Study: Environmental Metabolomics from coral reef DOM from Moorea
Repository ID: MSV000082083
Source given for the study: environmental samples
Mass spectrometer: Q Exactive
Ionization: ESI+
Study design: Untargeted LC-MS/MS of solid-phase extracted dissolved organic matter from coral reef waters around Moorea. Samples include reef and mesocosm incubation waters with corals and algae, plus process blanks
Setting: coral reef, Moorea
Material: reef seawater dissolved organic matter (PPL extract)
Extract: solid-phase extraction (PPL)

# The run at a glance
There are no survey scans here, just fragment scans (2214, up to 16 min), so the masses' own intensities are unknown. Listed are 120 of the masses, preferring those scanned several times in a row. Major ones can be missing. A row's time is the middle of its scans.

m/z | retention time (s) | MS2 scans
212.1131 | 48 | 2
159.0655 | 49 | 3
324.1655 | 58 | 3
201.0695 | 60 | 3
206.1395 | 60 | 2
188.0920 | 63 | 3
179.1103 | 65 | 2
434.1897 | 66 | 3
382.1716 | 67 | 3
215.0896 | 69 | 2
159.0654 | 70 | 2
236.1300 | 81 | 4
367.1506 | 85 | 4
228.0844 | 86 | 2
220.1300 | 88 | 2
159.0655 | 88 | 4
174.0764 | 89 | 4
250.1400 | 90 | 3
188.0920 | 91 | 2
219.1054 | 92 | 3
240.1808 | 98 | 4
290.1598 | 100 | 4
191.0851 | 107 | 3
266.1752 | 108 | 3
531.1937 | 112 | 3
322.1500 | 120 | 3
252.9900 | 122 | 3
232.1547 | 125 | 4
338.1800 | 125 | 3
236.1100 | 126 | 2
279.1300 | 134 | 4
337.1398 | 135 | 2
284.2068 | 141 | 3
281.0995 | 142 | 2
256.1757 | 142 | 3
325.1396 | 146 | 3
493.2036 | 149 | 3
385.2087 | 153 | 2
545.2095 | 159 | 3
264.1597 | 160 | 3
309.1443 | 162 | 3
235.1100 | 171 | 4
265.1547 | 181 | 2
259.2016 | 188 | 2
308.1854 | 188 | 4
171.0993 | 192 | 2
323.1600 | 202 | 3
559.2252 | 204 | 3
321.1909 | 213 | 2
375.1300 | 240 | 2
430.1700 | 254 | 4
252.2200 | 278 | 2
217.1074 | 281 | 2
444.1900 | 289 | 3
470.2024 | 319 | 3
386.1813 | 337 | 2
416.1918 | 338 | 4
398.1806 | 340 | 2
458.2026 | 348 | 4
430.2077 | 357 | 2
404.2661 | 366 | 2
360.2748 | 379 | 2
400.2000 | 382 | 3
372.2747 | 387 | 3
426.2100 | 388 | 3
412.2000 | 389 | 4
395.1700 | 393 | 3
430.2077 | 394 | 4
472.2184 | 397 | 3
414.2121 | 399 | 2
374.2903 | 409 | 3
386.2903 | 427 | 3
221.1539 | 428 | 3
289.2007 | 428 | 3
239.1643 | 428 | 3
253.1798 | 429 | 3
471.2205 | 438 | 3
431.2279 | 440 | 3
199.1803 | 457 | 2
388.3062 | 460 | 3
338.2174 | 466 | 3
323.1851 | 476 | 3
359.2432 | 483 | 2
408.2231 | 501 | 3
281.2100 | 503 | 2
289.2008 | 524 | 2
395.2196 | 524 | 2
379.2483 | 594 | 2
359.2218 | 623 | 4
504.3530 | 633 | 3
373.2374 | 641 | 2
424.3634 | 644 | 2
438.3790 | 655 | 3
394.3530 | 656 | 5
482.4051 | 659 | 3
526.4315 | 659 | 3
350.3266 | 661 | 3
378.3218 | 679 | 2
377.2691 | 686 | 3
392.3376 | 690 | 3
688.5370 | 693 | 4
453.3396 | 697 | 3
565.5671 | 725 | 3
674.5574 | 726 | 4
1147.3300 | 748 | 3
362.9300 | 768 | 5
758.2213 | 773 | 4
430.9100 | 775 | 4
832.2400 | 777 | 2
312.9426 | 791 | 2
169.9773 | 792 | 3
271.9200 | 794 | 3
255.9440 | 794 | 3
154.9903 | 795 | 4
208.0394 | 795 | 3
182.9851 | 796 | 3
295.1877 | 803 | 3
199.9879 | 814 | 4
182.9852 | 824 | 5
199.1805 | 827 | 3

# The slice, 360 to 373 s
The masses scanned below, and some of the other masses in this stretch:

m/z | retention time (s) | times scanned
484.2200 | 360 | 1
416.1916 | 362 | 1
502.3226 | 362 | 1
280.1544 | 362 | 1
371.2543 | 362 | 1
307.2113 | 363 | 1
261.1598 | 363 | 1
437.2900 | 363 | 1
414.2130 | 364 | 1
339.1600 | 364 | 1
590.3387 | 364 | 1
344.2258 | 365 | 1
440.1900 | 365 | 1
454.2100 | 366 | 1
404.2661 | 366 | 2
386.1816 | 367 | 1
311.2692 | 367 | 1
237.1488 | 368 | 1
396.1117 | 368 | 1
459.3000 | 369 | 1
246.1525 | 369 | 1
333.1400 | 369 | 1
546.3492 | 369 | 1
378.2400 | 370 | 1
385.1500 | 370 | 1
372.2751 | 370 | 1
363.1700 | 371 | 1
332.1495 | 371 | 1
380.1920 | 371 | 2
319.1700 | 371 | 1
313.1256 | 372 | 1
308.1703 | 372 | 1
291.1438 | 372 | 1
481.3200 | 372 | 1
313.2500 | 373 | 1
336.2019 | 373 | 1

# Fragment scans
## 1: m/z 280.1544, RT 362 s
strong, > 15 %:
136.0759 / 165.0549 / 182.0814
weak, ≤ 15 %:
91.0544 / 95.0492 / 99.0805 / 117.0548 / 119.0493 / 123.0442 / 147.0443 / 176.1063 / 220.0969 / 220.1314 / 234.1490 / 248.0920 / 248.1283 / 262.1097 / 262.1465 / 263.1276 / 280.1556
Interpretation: [M+H]+ of C15H21NO4; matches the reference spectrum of CCCCCC(=O)NC(Cc1ccc(O)cc1)C(=O)O.
Assigned peaks:
- 91.0544 C7H7+ benzyl/tropylium
- 99.0805 C6H11O+
- 119.0493 C8H7O+
- 123.0442 C7H7O2+
- 136.0759 C8H10NO+ tyrosine immonium
- 147.0443 C9H7O2+
- 165.0549 C9H9O3+ (*C(Cc1ccc(O)cc1)C(=O)O)
- 182.0814 C9H12NO3+ (loss of C6H10O)
- 234.1490 C14H20NO2+ (loss of CH2O2)
- 280.1556 C15H22NO4+ precursor

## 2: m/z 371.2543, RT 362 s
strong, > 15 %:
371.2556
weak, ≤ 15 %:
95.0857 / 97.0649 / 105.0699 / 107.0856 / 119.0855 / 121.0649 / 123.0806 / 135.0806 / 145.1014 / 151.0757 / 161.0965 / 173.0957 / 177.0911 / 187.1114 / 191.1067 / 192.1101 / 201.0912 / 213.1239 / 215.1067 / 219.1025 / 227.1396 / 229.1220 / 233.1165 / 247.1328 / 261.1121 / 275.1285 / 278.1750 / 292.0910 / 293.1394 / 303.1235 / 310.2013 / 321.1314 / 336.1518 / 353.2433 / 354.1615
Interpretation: Tentative composition C19H35N2O5+. Estimated probability 0.54.
Assigned peaks:
- 95.0857 C7H11+
- 97.0649 C6H9O+
- 105.0699 C8H9+
- 107.0856 C8H11+
- 119.0855 C9H11+
- 121.0649 C8H9O+
- 123.0806 C8H11O+
- 135.0806 C9H11O+
- 145.1014 C11H13+
- 151.0757 C9H11O2+
- 161.0965 C11H13O+
- 173.0957 C12H13O+
- 177.0911 C11H13O2+
- 187.1114 C13H15O+
- 191.1067 C12H15O2+
- 201.0912 C13H13O2+
- 213.1239 C10H17N2O3+
- 227.1396 C11H19N2O3+
- 278.1750 C16H24NO3+
- 310.2013 C17H28NO4+ (loss of C2H7NO)
- 353.2433 C19H33N2O4+ (loss of H2O)
- 371.2556 C19H35N2O5+ precursor

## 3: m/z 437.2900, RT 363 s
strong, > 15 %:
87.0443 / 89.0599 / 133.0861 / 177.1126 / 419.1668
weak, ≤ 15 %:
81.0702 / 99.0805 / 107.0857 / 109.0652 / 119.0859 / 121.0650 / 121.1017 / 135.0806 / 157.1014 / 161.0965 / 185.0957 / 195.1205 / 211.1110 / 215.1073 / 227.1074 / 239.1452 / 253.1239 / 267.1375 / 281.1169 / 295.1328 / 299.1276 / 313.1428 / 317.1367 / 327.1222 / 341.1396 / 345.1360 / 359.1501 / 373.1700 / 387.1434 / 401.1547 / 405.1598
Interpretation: Tentative composition C25H41O6+. Estimated probability 0.66.
Assigned peaks:
- 81.0702 C6H9+
- 87.0443 C4H7O2+
- 99.0805 C6H11O+
- 107.0857 C8H11+
- 109.0652 C7H9O+
- 119.0859 C9H11+
- 121.0650 C8H9O+
- 121.1017 C9H13+
- 135.0806 C9H11O+
- 157.1014 C12H13+
- 161.0965 C11H13O+
- 185.0957 C13H13O+
- 211.1110 C15H15O+
- 215.1073 C14H15O2+
- 227.1074 C15H15O2+

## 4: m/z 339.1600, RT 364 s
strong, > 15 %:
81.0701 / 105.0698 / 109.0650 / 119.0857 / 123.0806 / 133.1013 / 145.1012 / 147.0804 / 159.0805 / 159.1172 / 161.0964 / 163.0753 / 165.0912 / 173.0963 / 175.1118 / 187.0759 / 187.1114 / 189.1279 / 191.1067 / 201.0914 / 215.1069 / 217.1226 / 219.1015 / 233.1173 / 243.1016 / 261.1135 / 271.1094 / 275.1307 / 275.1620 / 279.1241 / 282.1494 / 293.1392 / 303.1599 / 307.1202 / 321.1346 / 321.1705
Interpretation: Tentative composition C21H23O4+. May be an in-source fragment. Estimated probability 0.53.
Assigned peaks:
- 81.0701 C6H9+
- 105.0698 C8H9+
- 109.0650 C7H9O+
- 119.0857 C9H11+
- 123.0806 C8H11O+
- 133.1013 C10H13+
- 145.1012 C11H13+
- 147.0804 C10H11O+
- 159.0805 C11H11O+
- 159.1172 C12H15+
- 161.0964 C11H13O+
- 163.0753 C10H11O2+
- 165.0912 C10H13O2+
- 173.0963 C12H13O+
- 175.1118 C12H15O+
- 187.0759 C12H11O2+
- 187.1114 C13H15O+
- 189.1279 C13H17O+
- 191.1067 C12H15O2+
- 201.0914 C13H13O2+
- 215.1069 C14H15O2+
- 217.1226 C14H17O2+
- 219.1015 C13H15O3+
- 233.1173 C14H17O3+
- 243.1016 C15H15O3+ (loss of C6H8O)

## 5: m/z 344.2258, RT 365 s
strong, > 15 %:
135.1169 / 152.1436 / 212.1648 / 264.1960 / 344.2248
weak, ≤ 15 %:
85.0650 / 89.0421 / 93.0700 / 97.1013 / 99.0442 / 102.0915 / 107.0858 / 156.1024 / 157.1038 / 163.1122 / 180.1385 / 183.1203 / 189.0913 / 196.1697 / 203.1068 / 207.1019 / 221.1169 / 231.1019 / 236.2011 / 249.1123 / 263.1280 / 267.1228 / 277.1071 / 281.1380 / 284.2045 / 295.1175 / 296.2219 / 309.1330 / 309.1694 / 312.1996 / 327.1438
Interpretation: Low-mass fragments fit 152.1436 C10H18N+, 135.1169 C10H15+, 97.1013 C7H13+, 93.0700 C7H9+. Ranked ion formulas (unconfirmed): C18H34NO3S+, score 0.49.

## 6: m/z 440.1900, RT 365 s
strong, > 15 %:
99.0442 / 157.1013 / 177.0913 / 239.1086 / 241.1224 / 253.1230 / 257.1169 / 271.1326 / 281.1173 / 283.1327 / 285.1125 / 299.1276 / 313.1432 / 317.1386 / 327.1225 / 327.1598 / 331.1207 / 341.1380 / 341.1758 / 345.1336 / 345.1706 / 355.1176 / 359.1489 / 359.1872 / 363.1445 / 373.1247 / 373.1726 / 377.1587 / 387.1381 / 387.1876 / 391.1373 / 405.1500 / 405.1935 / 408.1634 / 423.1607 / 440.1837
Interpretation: Likely formula C21H26O9 ([M+NH4]+, ion C21H30NO9+). Estimated probability 0.98.
Assigned peaks:
- 99.0442 C5H7O2+
- 157.1013 C12H13+
- 177.0913 C11H13O2+
- 241.1224 C16H17O2+
- 257.1169 C16H17O3+
- 271.1326 C17H19O3+
- 281.1173 C18H17O3+
- 283.1327 C18H19O3+
- 299.1276 C18H19O4+
- 313.1432 C19H21O4+
- 317.1386 C18H21O5+
- 327.1225 C19H19O5+
- 327.1598 C20H23O4+
- 341.1380 C20H21O5+
- 345.1336 C19H21O6+
- 345.1706 C20H25O5+ (loss of CH5NO4)
- 355.1176 C20H19O6+
- 359.1489 C20H23O6+
- 363.1445 C19H23O7+ (loss of C2H7NO2)
- 373.1726 C17H27NO8+•
- 377.1587 C20H25O7+ (loss of CH5NO2)

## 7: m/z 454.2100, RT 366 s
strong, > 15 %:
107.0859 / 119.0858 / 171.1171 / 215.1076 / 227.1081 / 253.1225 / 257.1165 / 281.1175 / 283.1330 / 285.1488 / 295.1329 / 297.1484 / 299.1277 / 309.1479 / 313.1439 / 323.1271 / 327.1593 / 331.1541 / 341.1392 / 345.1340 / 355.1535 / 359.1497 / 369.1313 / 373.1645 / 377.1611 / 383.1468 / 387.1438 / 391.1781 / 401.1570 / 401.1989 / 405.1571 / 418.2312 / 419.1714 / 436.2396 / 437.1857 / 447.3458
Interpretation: Low-mass fragments fit 171.1171 C13H15+, 119.0858 C9H11+, 107.0859 C8H11+.

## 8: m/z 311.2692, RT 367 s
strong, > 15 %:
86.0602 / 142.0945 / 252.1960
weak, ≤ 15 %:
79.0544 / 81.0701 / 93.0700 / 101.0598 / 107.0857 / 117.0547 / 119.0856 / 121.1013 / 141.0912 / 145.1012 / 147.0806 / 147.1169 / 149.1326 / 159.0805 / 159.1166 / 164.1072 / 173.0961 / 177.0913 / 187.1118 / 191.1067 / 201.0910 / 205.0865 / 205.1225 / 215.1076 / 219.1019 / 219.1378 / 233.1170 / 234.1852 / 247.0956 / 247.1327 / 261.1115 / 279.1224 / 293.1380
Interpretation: Ion formula C18H35N2O2+; adduct and structure open. A better scan would help confirm this. Estimated probability 0.97.
Assigned peaks:
- 79.0544 C6H7+
- 81.0701 C6H9+
- 86.0602 C4H8NO+
- 93.0700 C7H9+
- 101.0598 C5H9O2+
- 107.0857 C8H11+
- 119.0856 C9H11+
- 121.1013 C9H13+
- 141.0912 C8H13O2+
- 145.1012 C11H13+
- 147.0806 C10H11O+
- 147.1169 C11H15+
- 149.1326 C11H17+
- 159.0805 C11H11O+
- 159.1166 C12H15+
- 164.1072 C10H14NO+
- 234.1852 C15H24NO+
- 252.1960 C15H26NO2+ (loss of C3H9N)

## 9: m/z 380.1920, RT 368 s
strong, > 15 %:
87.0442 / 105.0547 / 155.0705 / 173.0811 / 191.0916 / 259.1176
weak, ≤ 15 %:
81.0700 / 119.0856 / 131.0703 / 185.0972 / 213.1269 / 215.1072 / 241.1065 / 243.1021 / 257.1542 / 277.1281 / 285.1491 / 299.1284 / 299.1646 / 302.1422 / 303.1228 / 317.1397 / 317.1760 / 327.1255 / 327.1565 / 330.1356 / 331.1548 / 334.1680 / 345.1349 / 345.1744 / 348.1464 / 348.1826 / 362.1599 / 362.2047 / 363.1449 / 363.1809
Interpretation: [M+NH4]+ of C16H26O9, probably CC(O)CC(=O)OC(C)CC(=O)OC(C)CC(=O)OC(C)CC(=O)O. Estimated probability 0.71. Likely class: Carboxylic acids and derivatives.
Assigned peaks:
- 87.0442 C4H7O2+
- 105.0547 C4H9O3+
- 155.0705 C8H11O3+
- 173.0811 C8H13O4+
- 191.0916 C8H15O5+
- 259.1176 C12H19O6+
- 277.1281 C12H21O7+
Ranked candidates for C16H26O9 [M+NH4]+:
- CC(O)CC(=O)OC(C)CC(=O)OC(C)CC(=O)OC(C)CC(=O)O 0.71
- other 0.29

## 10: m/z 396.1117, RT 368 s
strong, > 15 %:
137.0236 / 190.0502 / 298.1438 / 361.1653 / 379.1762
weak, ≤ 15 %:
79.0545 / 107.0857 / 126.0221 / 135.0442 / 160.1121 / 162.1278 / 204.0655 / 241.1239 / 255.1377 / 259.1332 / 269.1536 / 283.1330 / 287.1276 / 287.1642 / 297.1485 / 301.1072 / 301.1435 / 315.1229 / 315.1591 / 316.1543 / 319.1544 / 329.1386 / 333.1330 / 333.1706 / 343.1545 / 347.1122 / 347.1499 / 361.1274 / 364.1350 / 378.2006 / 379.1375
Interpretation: Low-mass fragments fit 162.1278 C11H16N+, 160.1121 C11H14N+, 107.0857 C8H11+. Ranked ion formulas (unconfirmed): C18H22NO7S+, score 0.40.

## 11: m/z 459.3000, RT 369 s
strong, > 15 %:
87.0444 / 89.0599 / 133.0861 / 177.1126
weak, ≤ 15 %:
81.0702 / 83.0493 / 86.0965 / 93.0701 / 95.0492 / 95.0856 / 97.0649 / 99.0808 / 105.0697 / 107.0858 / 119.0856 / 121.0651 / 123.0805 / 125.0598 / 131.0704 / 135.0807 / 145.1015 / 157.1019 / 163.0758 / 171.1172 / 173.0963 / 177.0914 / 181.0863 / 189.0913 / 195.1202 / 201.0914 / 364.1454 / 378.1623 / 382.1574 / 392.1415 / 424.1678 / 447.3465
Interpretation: Low-mass fragments fit 171.1172 C13H15+, 145.1015 C11H13+, 135.0807 C9H11O+, 133.0861 C6H13O3+, 131.0704 C6H11O3+, 125.0598 C7H9O2+, 123.0805 C8H11O+, 121.0651 C8H9O+, 119.0856 C9H11+, 107.0858 C8H11+, 105.0697 C8H9+, 99.0808 C6H11O+, 97.0649 C6H9O+, 95.0856 C7H11+, 95.0492 C6H7O+, 93.0701 C7H9+, 89.0599 C4H9O2+, 87.0444 C4H7O2+, 86.0965 C5H12N+, 83.0493 C5H7O+, 81.0702 C6H9+.

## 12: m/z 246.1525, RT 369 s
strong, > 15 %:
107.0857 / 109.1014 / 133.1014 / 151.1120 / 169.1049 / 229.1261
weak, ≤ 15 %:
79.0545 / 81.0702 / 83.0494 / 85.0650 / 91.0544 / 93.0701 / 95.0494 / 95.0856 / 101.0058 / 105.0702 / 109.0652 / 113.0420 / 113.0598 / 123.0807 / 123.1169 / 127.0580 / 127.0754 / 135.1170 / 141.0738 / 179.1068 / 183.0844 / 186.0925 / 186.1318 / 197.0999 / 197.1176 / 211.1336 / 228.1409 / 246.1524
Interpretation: Ion formula C12H24NO2S+; adduct and structure open. Estimated probability 0.97.
Assigned peaks:
- 79.0545 C6H7+
- 81.0702 C6H9+
- 91.0544 C7H7+
- 93.0701 C7H9+
- 101.0058 C4H5OS+
- 105.0702 C8H9+
- 107.0857 C8H11+
- 109.1014 C8H13+
- 123.1169 C9H15+
- 133.1014 C10H13+
- 135.1170 C10H15+
- 151.1120 C10H15O+
- 169.1049 C10H17S+ (loss of C2H7NO2)
- 229.1261 C12H21O2S+ (loss of NH3)
- 246.1524 C12H24NO2S+ precursor

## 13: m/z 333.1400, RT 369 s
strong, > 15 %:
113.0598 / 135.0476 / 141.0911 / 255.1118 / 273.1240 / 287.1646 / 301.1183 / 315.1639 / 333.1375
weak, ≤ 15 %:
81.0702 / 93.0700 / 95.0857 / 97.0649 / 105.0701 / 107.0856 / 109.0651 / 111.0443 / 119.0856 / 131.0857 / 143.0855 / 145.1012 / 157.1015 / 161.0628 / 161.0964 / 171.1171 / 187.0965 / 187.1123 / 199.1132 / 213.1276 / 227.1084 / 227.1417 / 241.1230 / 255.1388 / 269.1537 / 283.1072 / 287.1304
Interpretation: Likely metal adduct ion. Estimated probability 0.58.

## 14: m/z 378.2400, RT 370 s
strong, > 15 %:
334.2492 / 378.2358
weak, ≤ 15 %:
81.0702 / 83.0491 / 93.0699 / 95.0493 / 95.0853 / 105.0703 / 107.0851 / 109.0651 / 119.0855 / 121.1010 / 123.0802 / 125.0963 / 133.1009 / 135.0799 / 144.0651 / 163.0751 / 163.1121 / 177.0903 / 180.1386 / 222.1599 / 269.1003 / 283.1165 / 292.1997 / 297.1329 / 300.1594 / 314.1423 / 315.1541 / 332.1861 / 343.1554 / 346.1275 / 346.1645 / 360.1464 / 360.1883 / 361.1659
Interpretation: Mass differences fit CO2 to 334.2492. Low-mass fragments fit 163.1121 C11H15O+, 133.1009 C10H13+, 125.0963 C8H13O+, 123.0802 C8H11O+, 121.1010 C9H13+, 119.0855 C9H11+, 109.0651 C7H9O+, 105.0703 C8H9+, 95.0853 C7H11+, 95.0493 C6H7O+, 93.0699 C7H9+, 83.0491 C5H7O+, 81.0702 C6H9+.

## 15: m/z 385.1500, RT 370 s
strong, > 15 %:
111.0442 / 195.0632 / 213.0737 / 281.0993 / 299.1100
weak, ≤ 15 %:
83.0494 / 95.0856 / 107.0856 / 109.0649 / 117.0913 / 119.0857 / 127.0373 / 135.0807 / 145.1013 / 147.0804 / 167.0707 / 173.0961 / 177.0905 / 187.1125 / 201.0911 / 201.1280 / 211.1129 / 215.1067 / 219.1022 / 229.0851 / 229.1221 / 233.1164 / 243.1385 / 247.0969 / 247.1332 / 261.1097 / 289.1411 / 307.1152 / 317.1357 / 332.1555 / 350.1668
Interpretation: Low-mass fragments fit 167.0707 C9H11O3+, 145.1013 C11H13+, 135.0807 C9H11O+, 119.0857 C9H11+, 117.0913 C6H13O2+, 111.0442 C6H7O2+, 109.0649 C7H9O+, 107.0856 C8H11+, 95.0856 C7H11+, 83.0494 C5H7O+.

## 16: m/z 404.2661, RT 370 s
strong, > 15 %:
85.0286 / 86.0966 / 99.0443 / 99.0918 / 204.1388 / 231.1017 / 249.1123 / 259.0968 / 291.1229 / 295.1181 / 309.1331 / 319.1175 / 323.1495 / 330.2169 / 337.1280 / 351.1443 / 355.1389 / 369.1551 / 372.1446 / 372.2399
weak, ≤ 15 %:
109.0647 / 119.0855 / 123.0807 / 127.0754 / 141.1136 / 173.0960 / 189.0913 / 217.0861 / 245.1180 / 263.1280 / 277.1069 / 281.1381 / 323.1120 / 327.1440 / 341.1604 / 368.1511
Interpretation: Tentative composition C21H34N5O3+. Estimated probability 0.80.
Assigned peaks:
- 85.0286 C4H5O2+
- 86.0966 C5H12N+
- 99.0443 C5H7O2+
- 99.0918 C5H11N2+
- 109.0647 C7H9O+
- 119.0855 C9H11+
- 123.0807 C8H11O+
- 127.0754 C7H11O2+
- 141.1136 C6H13N4+
- 173.0960 C12H13O+
- 189.0913 C12H13O2+
- 204.1388 C13H18NO+
- 217.0861 C13H13O3+
- 231.1017 C14H15O3+
- 245.1180 C15H17O3+
- 330.2169 C19H28N3O2+ (loss of C2H6N2O)
- 372.2399 C20H30N5O2+ (loss of CH4O)

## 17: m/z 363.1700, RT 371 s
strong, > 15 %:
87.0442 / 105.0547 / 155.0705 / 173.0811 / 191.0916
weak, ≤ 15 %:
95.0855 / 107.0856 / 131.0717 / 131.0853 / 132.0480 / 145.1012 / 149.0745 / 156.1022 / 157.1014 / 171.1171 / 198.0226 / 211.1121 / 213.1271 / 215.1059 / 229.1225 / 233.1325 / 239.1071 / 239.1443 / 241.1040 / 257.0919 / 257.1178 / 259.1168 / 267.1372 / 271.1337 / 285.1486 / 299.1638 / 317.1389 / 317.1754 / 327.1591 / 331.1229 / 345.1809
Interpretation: Tentative composition C22H23N2O3+. Estimated probability 0.53.
Assigned peaks:
- 87.0442 C4H7O2+
- 105.0547 C4H9O3+
- 155.0705 C8H11O3+
- 156.1022 C8H14NO2+
- 233.1325 C18H17+

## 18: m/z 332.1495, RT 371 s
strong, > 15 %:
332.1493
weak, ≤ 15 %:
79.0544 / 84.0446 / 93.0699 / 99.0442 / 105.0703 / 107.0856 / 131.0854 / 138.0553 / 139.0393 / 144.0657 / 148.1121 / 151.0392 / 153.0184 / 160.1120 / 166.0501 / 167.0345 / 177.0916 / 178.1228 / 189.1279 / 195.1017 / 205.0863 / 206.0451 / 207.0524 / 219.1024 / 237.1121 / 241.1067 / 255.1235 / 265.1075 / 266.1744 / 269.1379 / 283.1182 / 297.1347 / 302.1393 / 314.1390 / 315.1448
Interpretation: Ion formula C18H22NO5+; adduct and structure open. Estimated probability 0.98.
Assigned peaks:
- 79.0544 C6H7+
- 84.0446 C4H6NO+
- 93.0699 C7H9+
- 99.0442 C5H7O2+
- 105.0703 C8H9+
- 107.0856 C8H11+
- 131.0854 C10H11+
- 138.0553 C7H8NO2+
- 139.0393 C7H7O3+
- 144.0657 C6H10NO3+
- 148.1121 C10H14N+
- 151.0392 C8H7O3+
- 153.0184 C7H5O4+
- 160.1120 C11H14N+
- 166.0501 C8H8NO3+
- 167.0345 C8H7O4+
- 177.0916 C11H13O2+
- 178.1228 C11H16NO+
- 189.1279 C13H17O+
- 195.1017 C11H15O3+
- 205.0863 C12H13O3+
- 206.0451 C10H8NO4+
- 207.0524 C10H9NO4+•
- 219.1024 C13H15O3+
- 237.1121 C13H17O4+ (loss of C5H5NO)
- 241.1067 C12H17O5+ (loss of C6H5N)
- 255.1235 C13H19O5+ (loss of C5H3N)
- 265.1075 C14H17O5+ (loss of C4H5N)
- 302.1393 C17H20NO4+ (loss of CH2O)
- 314.1390 C18H20NO4+ (loss of H2O)
- 332.1493 C18H22NO5+ precursor

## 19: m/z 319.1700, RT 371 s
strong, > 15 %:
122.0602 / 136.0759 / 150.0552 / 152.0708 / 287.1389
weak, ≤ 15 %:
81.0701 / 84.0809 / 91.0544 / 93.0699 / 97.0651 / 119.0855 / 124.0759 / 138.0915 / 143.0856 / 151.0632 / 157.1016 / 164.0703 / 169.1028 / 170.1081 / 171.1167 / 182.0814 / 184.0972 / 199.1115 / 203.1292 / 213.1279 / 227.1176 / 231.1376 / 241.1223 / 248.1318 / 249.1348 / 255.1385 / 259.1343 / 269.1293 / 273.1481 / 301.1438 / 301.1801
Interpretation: Low-mass fragments fit 138.0915 C8H12NO+.

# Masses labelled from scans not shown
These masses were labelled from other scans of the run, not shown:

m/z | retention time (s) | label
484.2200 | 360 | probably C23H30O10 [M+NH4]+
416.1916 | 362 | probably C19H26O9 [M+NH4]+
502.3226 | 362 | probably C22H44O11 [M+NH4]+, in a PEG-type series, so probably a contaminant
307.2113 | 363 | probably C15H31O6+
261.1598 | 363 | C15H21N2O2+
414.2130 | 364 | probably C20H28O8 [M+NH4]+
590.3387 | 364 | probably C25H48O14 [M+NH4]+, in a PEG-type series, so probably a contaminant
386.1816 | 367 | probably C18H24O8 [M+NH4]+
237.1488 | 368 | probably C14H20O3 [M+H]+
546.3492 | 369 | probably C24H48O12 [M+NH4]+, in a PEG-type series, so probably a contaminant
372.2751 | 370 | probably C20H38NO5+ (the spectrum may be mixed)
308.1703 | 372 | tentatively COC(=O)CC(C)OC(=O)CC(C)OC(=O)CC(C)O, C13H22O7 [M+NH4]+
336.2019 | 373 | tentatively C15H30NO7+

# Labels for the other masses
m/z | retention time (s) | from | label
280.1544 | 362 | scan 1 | putatively CCCCCC(=O)NC(Cc1ccc(O)cc1)C(=O)O, C15H21NO4 [M+H]+
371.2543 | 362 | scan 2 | tentatively C19H35N2O5+
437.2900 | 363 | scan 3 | tentatively C25H41O6+
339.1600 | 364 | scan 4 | tentatively C21H23O4+
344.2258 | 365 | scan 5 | unknown
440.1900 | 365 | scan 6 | probably C21H26O9 [M+NH4]+
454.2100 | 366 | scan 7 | unknown
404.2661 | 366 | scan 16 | tentatively C21H34N5O3+
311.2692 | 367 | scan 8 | probably C18H35N2O2+
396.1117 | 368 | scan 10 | unknown
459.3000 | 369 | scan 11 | unknown
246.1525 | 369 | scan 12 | C12H24NO2S+
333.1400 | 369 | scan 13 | probably a metal adduct ion
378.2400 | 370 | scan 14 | unknown
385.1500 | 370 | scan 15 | unknown
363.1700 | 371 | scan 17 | tentatively C22H23N2O3+
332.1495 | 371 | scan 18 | C18H22NO5+
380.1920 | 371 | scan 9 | likely CC(O)CC(=O)OC(C)CC(=O)OC(C)CC(=O)OC(C)CC(=O)O, C16H26O9 [M+NH4]+
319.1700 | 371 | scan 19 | unknown
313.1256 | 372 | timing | probably [M+Na]+ of the molecule that gives 308.1703 (tentatively COC(=O)CC(C)OC(=O)CC(C)OC(=O)CC(C)O)
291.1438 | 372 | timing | probably [M+H]+ of the molecule that gives 308.1703 (tentatively COC(=O)CC(C)OC(=O)CC(C)OC(=O)CC(C)O)
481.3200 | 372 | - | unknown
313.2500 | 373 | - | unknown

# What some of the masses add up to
- At 372 s, 3 masses probably come from one molecule, tentatively COC(=O)CC(C)OC(=O)CC(C)OC(=O)CC(C)O (C13H22O7): 308.1703 [M+NH4]+, 291.1438 [M+H]+ and 313.1256 [M+Na]+.